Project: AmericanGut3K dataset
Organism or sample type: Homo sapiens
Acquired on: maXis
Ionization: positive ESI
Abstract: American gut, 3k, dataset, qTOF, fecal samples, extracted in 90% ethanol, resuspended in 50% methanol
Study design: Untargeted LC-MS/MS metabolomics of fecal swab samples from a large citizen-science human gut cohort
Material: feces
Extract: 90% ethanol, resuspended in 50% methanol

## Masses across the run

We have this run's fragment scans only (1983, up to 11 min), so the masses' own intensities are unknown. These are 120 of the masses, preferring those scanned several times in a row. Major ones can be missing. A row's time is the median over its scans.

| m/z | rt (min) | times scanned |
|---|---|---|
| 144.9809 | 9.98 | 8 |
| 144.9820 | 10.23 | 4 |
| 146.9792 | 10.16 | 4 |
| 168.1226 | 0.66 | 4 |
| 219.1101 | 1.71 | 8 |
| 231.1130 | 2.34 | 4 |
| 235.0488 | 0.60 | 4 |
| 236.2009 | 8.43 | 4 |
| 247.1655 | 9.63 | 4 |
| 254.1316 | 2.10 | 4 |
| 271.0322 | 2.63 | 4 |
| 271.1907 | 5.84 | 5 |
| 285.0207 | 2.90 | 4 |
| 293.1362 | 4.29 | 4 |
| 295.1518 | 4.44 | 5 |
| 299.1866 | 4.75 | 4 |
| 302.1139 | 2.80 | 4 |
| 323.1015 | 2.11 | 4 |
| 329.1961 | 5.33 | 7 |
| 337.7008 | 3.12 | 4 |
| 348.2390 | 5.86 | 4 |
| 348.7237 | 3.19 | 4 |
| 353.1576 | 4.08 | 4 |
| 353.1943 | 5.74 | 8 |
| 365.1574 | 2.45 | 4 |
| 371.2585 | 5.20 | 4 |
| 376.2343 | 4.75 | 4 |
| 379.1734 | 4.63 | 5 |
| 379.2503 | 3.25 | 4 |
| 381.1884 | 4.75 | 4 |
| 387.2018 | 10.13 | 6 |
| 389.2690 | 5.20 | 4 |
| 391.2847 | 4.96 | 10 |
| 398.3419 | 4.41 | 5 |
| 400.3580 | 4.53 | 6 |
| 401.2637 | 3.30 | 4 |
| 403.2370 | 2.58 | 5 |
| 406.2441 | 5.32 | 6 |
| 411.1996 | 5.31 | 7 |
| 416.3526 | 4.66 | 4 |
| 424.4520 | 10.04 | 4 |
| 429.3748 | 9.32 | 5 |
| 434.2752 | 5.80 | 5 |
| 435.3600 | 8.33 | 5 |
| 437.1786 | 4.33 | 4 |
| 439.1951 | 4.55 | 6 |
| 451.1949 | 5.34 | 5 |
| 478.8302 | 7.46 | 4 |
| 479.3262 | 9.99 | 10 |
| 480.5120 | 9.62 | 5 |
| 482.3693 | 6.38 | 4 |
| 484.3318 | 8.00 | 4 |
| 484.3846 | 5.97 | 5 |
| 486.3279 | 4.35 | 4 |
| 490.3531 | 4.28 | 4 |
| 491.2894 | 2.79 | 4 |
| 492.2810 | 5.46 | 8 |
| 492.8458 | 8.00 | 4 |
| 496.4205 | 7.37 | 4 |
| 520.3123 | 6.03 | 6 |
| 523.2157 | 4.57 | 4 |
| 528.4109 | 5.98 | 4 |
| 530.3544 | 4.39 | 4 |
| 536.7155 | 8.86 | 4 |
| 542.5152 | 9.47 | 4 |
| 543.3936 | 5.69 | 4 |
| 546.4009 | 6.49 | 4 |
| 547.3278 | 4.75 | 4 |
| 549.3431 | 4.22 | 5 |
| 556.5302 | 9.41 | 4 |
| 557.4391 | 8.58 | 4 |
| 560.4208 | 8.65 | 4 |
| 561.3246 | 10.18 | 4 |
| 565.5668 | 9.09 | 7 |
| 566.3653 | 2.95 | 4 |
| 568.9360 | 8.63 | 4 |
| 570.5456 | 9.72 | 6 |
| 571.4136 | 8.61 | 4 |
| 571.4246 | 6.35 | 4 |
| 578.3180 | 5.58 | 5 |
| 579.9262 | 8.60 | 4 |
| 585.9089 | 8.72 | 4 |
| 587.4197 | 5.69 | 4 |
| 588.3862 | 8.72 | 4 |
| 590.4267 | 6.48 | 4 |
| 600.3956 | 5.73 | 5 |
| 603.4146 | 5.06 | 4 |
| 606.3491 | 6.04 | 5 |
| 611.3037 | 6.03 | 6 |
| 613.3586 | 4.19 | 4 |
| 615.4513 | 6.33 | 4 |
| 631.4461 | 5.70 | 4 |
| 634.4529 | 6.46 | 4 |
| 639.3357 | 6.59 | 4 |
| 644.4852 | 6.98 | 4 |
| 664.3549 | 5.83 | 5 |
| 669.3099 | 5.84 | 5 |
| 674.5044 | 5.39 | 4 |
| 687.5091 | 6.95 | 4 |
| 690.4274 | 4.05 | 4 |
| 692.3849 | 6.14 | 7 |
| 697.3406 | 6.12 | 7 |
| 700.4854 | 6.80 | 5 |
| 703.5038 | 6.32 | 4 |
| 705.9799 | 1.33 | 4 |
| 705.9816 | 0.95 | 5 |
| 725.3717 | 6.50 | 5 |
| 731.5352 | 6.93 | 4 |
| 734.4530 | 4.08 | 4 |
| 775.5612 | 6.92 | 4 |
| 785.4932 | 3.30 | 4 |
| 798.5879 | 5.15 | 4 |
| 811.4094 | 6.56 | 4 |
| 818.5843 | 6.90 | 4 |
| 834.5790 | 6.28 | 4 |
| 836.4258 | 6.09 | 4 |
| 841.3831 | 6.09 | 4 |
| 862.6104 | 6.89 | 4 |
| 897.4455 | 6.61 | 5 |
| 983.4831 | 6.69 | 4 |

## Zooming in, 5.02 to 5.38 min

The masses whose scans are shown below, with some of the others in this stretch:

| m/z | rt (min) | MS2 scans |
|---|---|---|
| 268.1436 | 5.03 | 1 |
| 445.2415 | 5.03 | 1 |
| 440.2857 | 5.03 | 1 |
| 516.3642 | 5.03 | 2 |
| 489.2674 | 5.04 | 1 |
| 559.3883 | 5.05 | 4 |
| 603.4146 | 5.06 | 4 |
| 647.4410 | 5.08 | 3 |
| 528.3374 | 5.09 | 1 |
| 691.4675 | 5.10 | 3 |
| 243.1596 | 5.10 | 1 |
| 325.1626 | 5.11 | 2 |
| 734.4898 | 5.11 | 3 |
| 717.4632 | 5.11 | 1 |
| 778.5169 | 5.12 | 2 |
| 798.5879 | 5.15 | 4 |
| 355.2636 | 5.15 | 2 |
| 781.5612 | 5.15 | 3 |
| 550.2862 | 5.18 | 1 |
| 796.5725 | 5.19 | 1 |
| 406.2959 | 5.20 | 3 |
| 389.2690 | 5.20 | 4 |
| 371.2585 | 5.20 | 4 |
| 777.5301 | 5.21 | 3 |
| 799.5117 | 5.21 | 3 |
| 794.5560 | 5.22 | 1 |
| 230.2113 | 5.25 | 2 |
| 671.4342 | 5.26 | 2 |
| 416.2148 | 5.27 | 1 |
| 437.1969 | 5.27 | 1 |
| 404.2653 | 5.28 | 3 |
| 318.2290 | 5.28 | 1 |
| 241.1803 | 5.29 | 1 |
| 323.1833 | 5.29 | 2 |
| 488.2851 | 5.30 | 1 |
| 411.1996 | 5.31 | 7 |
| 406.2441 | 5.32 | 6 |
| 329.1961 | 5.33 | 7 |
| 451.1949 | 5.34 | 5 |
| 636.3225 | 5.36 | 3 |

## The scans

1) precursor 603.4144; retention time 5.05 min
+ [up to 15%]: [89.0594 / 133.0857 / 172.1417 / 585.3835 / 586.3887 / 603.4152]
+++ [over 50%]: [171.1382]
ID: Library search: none. Tentative formulas, best first: C38H55N2O4+ 0.68. Small ions: 171.1382 C10H19O2+, 89.0594 C4H9O2+.

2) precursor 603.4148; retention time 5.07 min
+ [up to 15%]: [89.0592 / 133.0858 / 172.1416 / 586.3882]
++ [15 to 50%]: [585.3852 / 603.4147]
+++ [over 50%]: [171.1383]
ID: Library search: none. Formula: undetermined. Small ions: 171.1383 C10H19O2+, 89.0592 C4H9O2+.

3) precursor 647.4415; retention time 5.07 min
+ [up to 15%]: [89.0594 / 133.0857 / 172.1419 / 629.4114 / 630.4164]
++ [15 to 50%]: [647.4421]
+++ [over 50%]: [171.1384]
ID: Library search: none. Formula: undetermined. Small ions: 171.1384 C10H19O2+, 89.0594 C4H9O2+.

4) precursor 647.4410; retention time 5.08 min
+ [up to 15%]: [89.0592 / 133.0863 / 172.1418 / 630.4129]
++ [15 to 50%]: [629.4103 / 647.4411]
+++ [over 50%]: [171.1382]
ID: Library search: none. Formula: undetermined. Small ions: 171.1382 C10H19O2+, 89.0592 C4H9O2+.

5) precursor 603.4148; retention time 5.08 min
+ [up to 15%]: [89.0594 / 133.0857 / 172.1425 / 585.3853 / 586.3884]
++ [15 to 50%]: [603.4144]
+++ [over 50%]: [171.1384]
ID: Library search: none. Formula: undetermined. Small ions: 171.1384 C10H19O2+, 89.0594 C4H9O2+.

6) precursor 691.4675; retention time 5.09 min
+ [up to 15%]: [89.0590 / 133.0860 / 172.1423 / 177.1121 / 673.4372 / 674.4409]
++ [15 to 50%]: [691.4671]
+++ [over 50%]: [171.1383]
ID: [M+NH4]+ of C32H64O14; best candidate, uncertain: CCCCCCCC(=O)OCCOCCOCCOCCOCCOCCOCCOCCOCCOCCOCCOCCO. The selected precursor is its M+1 isotope peak.

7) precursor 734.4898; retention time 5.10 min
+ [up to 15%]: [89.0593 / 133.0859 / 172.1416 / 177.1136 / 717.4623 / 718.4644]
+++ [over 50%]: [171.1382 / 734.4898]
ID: [M+NH4]+ of C34H68O15, probably CCCCCCCC(=O)OCCOCCOCCOCCOCCOCCOCCOCCOCCOCCOCCOCCOCCO. Class: Fatty Acyls.
Peak formulas, by exact mass:
- 734.4898 = C34H72NO15+ precursor
- 717.4623 = C34H69O15+ (loss of NH3)
- 171.1382 = C10H19O2+ (*CCOC(=O)CCCCCCC)
- 89.0593 = C4H9O2+ (*CCOCCO)
Chance of each structure for C34H68O15 [M+NH4]+:
- CCCCCCCC(=O)OCCOCCOCCOCCOCCOCCOCCOCCOCCOCCOCCOCCOCCO (74%)
- CCCCC(CC)C(=O)OCCOCCOCCOCCOCCOCCOCCOCCOCCOCCOCCOCCOCCO (4%)
- other (22%)

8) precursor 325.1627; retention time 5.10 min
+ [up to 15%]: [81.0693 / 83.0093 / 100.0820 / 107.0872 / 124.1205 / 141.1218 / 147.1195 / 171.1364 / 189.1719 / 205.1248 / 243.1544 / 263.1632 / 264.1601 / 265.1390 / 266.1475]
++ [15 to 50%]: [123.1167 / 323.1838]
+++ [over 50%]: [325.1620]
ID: Ion formula probably C15H26NaO6+. A better scan would help confirm this.
Peak formulas, by exact mass:
- 325.1620 = C15H26NaO6+ precursor
- 265.1390 = C13H22NaO4+ (loss of C2H4O2)
- 123.1167 = C9H15+
- 83.0093 = C2H4NaO2+
- 81.0693 = C6H9+

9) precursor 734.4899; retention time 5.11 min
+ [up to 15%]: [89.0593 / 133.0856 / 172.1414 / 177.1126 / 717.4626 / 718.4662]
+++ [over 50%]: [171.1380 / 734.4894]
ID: [M+NH4]+ of C34H68O15, probably CCCCCCCC(=O)OCCOCCOCCOCCOCCOCCOCCOCCOCCOCCOCCOCCOCCO. Class: Fatty Acyls.
Peak formulas, by exact mass:
- 734.4894 = C34H72NO15+ precursor
- 717.4626 = C34H69O15+ (loss of NH3)
- 171.1380 = C10H19O2+ (*CCOC(=O)CCCCCCC)
- 89.0593 = C4H9O2+ (*CCOCCO)
Chance of each structure for C34H68O15 [M+NH4]+:
- CCCCCCCC(=O)OCCOCCOCCOCCOCCOCCOCCOCCOCCOCCOCCOCCOCCO (74%)
- CCCCC(CC)C(=O)OCCOCCOCCOCCOCCOCCOCCOCCOCCOCCOCCOCCOCCO (4%)
- other (22%)

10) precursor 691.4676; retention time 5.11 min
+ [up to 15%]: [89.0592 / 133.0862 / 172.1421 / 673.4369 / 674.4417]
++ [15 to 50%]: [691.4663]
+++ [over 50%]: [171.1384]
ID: [M+NH4]+ of C32H64O14; best candidate, uncertain: CCCCCCCC(=O)OCCOCCOCCOCCOCCOCCOCCOCCOCCOCCOCCOCCO. The selected precursor is its M+1 isotope peak.

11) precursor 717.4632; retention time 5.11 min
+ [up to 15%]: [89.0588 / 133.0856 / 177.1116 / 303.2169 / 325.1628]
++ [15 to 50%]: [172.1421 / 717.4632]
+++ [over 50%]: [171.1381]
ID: Appears at about the same time as scan 7, and the two masses fit one molecule, C34H68O15, as [M+NH4]+ there and [M+H]+ here. [M+H]+ of C34H68O15, probably CCCCCCCC(=O)OCCOCCOCCOCCOCCOCCOCCOCCOCCOCCOCCOCCOCCO. Class: Fatty Acyls.
Peak formulas, by exact mass:
- 717.4632 = C34H69O15+ precursor
- 325.1628 = C17H25O6+
- 303.2169 = C16H31O5+ (*CCOCCOCCOCCOC(=O)CCCCCCC)
- 177.1116 = C8H17O4+ (*CCOCCOCCOCCO)
- 171.1381 = C10H19O2+ (*CCOC(=O)CCCCCCC)
- 89.0588 = C4H9O2+ (*CCOCCO)
Chance of each structure for C34H68O15 [M+H]+:
- CCCCCCCC(=O)OCCOCCOCCOCCOCCOCCOCCOCCOCCOCCOCCOCCOCCO (74%)
- other (26%)

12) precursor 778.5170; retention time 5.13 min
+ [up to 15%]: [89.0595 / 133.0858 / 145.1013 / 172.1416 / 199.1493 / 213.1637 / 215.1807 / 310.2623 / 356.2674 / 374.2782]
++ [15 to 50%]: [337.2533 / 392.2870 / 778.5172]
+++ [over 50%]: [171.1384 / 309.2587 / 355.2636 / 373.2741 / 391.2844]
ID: [M+NH4]+ of C36H72O16; best candidate, uncertain: CCCCCCCC(=O)OCCOCCOCCOCCOCCOCCOCCOCCOCCOCCOCCOCCOCCOCCO.
Peak formulas, by exact mass:
- 778.5172 = C36H76NO16+ precursor
- 391.2844 = C24H39O4+
- 373.2741 = C24H37O3+
- 355.2636 = C24H35O2+
- 337.2533 = C24H33O+
- 309.2587 = C23H33+
- 213.1637 = C16H21+
- 171.1384 = C10H19O2+
- 145.1013 = C11H13+
- 89.0595 = C4H9O2+
Chance of each structure for C36H72O16 [M+NH4]+:
- CCCCCCCC(=O)OCCOCCOCCOCCOCCOCCOCCOCCOCCOCCOCCOCCOCCOCCO (66%)
- CCCCC(CC)C(=O)OCCOCCOCCOCCOCCOCCOCCOCCOCCOCCOCCOCCOCCOCCO (4%)
- other (30%)

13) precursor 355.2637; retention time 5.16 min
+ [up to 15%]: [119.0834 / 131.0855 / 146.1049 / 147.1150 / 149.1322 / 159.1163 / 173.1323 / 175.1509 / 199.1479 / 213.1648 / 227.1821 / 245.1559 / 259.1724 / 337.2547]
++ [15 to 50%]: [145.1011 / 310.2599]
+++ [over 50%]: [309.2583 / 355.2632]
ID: Composition C24H35O2+; not identified further. A better scan would help confirm this.
Peak formulas, by exact mass:
- 355.2632 = C24H35O2+ precursor
- 309.2583 = C23H33+ (loss of CH2O2)
- 199.1479 = C15H19+ (loss of C9H16O2)
- 173.1323 = C13H17+ (loss of C11H18O2)
- 159.1163 = C12H15+ (loss of C12H20O2)
- 149.1322 = C11H17+
- 145.1011 = C11H13+
- 131.0855 = C10H11+

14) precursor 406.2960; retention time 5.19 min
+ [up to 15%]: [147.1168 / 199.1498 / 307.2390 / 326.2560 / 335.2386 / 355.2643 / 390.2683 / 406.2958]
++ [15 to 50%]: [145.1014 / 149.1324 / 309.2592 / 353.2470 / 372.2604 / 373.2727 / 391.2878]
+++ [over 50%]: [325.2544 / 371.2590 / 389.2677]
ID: Composition C24H40NO4+; not identified further. A better scan would help confirm this.
Peak formulas, by exact mass:
- 406.2958 = C24H40NO4+ precursor
- 389.2677 = C24H37O4+ (loss of NH3)
- 371.2590 = C24H35O3+ (loss of H2O + NH3)
- 353.2470 = C24H33O2+ (loss of 2 H2O + NH3)
- 149.1324 = C11H17+
- 147.1168 = C11H15+
- 145.1014 = C11H13+
Chance of each structure for C24H36O4 [M+NH4]+:
- 3,12-Diketocholanic acid, CC(CCC(=O)O)C1CCC2C3CCC4CC(=O)CCC4(C)C3CC(=O)C12C (22%)
- 3,7-Diketocholanic acid, CC(CCC(=O)O)C1CCC2C3C(=O)CC4CC(=O)CCC4(C)C3CCC12C (8%)
- 3,6-Diketocholanic acid, CC(CCC(=O)O)C1CCC2C3CC(=O)C4CC(=O)CCC4(C)C3CCC12C (4%)
- other (66%)

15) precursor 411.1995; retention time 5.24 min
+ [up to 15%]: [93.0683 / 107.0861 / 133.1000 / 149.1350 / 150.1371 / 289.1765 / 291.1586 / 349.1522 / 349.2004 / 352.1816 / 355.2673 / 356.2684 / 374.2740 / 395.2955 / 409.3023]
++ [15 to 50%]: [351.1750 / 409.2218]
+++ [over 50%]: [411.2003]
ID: Ion formula probably C19H32NaO8+. A better scan would help confirm this.

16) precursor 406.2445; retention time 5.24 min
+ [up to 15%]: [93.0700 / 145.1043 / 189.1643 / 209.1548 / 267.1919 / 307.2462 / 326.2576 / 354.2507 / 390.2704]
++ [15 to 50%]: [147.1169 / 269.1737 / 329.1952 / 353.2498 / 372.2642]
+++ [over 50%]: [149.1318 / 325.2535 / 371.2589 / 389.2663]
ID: Likely formula C19H32O8 ([M+NH4]+, ion C19H36NO8+). Much of the strong signal is not assigned to this ion.

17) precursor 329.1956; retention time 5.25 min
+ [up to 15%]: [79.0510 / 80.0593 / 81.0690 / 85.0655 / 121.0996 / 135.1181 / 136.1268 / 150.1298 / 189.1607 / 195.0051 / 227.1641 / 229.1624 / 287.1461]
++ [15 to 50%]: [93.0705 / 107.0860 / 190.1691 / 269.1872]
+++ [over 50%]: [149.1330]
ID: Likely formula C17H28O6 ([M+H]+, ion C17H29O6+). A better scan would help confirm this.
Peak formulas, by exact mass:
- 227.1641 = C13H23O3+ (loss of C4H6O3)
- 149.1330 = C11H17+ (loss of C6H12O6)
- 107.0860 = C8H11+
- 93.0705 = C7H9+
- 85.0655 = C5H9O+
- 81.0690 = C6H9+

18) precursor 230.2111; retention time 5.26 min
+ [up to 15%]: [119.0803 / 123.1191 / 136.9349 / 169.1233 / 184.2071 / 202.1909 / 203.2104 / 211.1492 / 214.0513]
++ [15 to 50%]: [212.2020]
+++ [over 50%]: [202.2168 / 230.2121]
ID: Likely formula C13H27NO2 ([M+H]+, ion C13H28NO2+). A better scan would help confirm this.
Peak formulas, by exact mass:
- 230.2121 = C13H28NO2+ precursor
- 202.2168 = C12H28NO+ (loss of CO)

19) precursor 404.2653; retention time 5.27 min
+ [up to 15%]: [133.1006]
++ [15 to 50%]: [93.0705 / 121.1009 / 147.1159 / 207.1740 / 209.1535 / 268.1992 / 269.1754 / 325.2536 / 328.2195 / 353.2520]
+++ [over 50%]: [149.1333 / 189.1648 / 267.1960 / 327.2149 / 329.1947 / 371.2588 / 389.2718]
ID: Likely formula C20H34O7 ([M+NH4]+, ion C20H38NO7+).
Peak formulas, by exact mass:
- 329.1947 = C17H29O6+ (loss of C3H9NO)
- 327.2149 = C18H31O5+ (loss of C2H7NO2)
- 269.1754 = C15H25O4+ (loss of C5H13NO3)
- 267.1960 = C16H27O3+ (loss of C4H11NO4)
- 209.1535 = C13H21O2+ (loss of C7H17NO5)
- 207.1740 = C14H23O+ (loss of C6H15NO6)
- 147.1159 = C11H15+
- 121.1009 = C9H13+
- 93.0705 = C7H9+

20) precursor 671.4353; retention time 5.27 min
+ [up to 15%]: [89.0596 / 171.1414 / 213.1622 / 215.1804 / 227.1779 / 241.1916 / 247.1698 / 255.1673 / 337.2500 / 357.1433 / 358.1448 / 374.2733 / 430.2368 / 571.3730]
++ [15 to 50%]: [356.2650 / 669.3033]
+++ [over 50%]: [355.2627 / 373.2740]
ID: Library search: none. Formula: undetermined. Small ions: 89.0596 C4H9O2+.

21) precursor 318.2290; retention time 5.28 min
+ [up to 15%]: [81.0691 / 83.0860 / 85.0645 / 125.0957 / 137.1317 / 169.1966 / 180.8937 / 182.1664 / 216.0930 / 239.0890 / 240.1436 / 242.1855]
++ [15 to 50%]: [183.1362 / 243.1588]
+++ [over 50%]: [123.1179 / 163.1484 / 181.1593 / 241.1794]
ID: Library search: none. Formula: undetermined. Small ions: 137.1317 C10H17+, 83.0860 C6H11+, 81.0691 C6H9+.

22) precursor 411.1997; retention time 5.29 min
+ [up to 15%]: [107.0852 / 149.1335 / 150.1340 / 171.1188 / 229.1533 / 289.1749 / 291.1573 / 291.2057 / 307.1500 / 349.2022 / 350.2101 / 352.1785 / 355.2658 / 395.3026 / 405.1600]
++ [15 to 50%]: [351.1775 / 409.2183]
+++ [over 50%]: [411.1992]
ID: Elutes with scan 16, and the two masses fit one molecule, C19H32O8, as [M+NH4]+ there and [M+Na]+ here. So this ion is probably C19H32NaO8+.

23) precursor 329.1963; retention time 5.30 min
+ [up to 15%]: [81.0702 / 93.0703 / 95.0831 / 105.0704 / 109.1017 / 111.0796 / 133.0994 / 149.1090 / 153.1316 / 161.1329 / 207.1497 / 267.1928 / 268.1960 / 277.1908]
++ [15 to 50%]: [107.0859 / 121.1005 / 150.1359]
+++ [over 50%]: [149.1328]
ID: Likely formula C17H28O6 ([M+H]+, ion C17H29O6+). Class: Carboxylic acids and derivatives.
Peak formulas, by exact mass:
- 161.1329 = C12H17+ (loss of C5H12O6)
- 149.1328 = C11H17+ (loss of C6H12O6)
- 121.1005 = C9H13+
- 109.1017 = C8H13+
- 107.0859 = C8H11+
- 105.0704 = C8H9+
- 93.0703 = C7H9+

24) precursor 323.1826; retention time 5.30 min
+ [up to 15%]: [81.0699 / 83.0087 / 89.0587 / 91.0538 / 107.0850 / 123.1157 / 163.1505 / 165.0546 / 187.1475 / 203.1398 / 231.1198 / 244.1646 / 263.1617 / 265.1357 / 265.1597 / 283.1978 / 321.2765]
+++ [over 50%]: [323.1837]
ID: Ion formula probably C16H28NaO5+. A better scan would help confirm this.

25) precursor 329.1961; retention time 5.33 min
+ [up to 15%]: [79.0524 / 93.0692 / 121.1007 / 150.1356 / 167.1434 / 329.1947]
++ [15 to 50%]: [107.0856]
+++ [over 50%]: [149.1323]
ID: Likely formula C17H28O6 ([M+H]+, ion C17H29O6+). Class: Carboxylic acids and derivatives.
Peak formulas, by exact mass:
- 329.1947 = C17H29O6+ precursor
- 167.1434 = C11H19O+ (loss of C6H10O5)
- 149.1323 = C11H17+ (loss of C6H12O6)
- 121.1007 = C9H13+
- 107.0856 = C8H11+
- 93.0692 = C7H9+

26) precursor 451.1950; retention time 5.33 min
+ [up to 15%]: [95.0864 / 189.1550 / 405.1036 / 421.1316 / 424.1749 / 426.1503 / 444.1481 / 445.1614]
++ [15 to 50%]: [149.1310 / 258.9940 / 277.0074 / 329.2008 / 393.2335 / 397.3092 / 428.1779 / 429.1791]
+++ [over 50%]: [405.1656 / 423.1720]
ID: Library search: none. Formula: undetermined.

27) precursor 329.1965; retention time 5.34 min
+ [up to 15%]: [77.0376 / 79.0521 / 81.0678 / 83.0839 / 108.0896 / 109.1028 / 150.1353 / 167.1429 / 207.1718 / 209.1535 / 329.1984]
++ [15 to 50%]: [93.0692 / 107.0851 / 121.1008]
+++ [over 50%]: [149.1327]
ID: Likely formula C17H28O6 ([M+H]+, ion C17H29O6+). Class: Carboxylic acids and derivatives.
Peak formulas, by exact mass:
- 329.1984 = C17H29O6+ precursor
- 209.1535 = C13H21O2+ (loss of C4H8O4)
- 167.1429 = C11H19O+ (loss of C6H10O5)
- 149.1327 = C11H17+ (loss of C6H12O6)
- 121.1008 = C9H13+
- 107.0851 = C8H11+
- 93.0692 = C7H9+

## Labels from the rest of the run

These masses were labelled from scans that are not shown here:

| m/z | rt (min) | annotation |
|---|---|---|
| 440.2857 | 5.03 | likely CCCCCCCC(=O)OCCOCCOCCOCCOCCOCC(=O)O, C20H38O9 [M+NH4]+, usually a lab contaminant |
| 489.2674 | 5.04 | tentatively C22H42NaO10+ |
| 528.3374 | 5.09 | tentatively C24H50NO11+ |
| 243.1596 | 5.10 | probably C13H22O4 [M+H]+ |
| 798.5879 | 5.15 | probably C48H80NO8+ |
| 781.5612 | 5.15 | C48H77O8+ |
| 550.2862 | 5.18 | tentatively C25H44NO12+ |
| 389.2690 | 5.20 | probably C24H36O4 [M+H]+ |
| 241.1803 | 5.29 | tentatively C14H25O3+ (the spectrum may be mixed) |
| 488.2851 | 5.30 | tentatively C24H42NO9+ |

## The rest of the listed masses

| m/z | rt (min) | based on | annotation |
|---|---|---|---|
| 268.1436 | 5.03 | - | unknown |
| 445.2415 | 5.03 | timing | probably [M+Na]+ of the molecule that gives 440.2857 (likely CCCCCCCC(=O)OCCOCCOCCOCCOCCOCC(=O)O), usually a lab contaminant |
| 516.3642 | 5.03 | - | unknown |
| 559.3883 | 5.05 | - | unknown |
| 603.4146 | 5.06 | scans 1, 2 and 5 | unknown |
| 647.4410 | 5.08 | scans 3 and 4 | unknown |
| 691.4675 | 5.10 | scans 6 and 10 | perhaps an isotope peak of C32H68NO14+ |
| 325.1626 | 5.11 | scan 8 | tentatively C15H26NaO6+ |
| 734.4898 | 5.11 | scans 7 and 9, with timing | probably [M+NH4]+ of the molecule that gives 717.4632 (C34H68O15), usually a lab contaminant |
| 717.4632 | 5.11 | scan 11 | likely CCCCCCCC(=O)OCCOCCOCCOCCOCCOCCOCCOCCOCCOCCOCCOCCOCCO, C34H68O15 [M+H]+, usually a lab contaminant |
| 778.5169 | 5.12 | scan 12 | tentatively CCCCCCCC(=O)OCCOCCOCCOCCOCCOCCOCCOCCOCCOCCOCCOCCOCCOCCO, C36H72O16 [M+NH4]+, usually a lab contaminant |
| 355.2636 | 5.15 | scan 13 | probably C24H35O2+ |
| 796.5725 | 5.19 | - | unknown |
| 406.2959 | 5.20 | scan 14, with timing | probably [M+NH4]+ of the molecule that gives 389.2690 (C24H36O4) |
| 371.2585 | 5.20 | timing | probably [M+H-H2O]+ of the molecule that gives 389.2690 (C24H36O4) |
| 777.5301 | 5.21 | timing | probably [2M+H]+ of the molecule that gives 389.2690 (C24H36O4) |
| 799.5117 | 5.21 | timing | probably [2M+Na]+ of the molecule that gives 389.2690 (C24H36O4) |
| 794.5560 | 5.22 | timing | probably [2M+NH4]+ of the molecule that gives 389.2690 (C24H36O4) |
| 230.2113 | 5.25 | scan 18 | probably C13H27NO2 [M+H]+ |
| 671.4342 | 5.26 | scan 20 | unknown |
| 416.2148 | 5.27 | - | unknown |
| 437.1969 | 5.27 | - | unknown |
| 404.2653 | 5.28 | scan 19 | probably C20H34O7 [M+NH4]+ |
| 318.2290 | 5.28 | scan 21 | unknown |
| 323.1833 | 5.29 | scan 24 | tentatively C16H28NaO5+ |
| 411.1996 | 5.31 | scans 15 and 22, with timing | probably [M+Na]+ of the molecule that gives 406.2441 (C19H32O8) |
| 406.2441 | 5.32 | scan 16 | probably C19H32O8 [M+NH4]+ (the spectrum may be mixed) |
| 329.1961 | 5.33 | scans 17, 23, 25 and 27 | probably C17H28O6 [M+H]+ |
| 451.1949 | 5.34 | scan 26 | unknown |
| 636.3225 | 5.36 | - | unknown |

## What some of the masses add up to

- At 5.03 min, 2 masses probably come from one molecule, likely CCCCCCCC(=O)OCCOCCOCCOCCOCCOCC(=O)O (C20H38O9), usually a lab contaminant: 440.2857 [M+NH4]+ and 445.2415 [M+Na]+.
- At 5.11 min, 2 masses probably come from one molecule, likely CCCCCCCC(=O)OCCOCCOCCOCCOCCOCCOCCOCCOCCOCCOCCOCCOCCO (C34H68O15), usually a lab contaminant: 717.4632 [M+H]+ and 734.4898 [M+NH4]+.
- At 5.20 min, 6 masses probably come from one molecule, C24H36O4: 389.2690 [M+H]+, 406.2959 [M+NH4]+, 371.2585 [M+H-H2O]+, 777.5301 [2M+H]+, 799.5117 [2M+Na]+ and 794.5560 [2M+NH4]+.
- At 5.32 min, 2 masses probably come from one molecule, C19H32O8: 406.2441 [M+NH4]+ and 411.1996 [M+Na]+.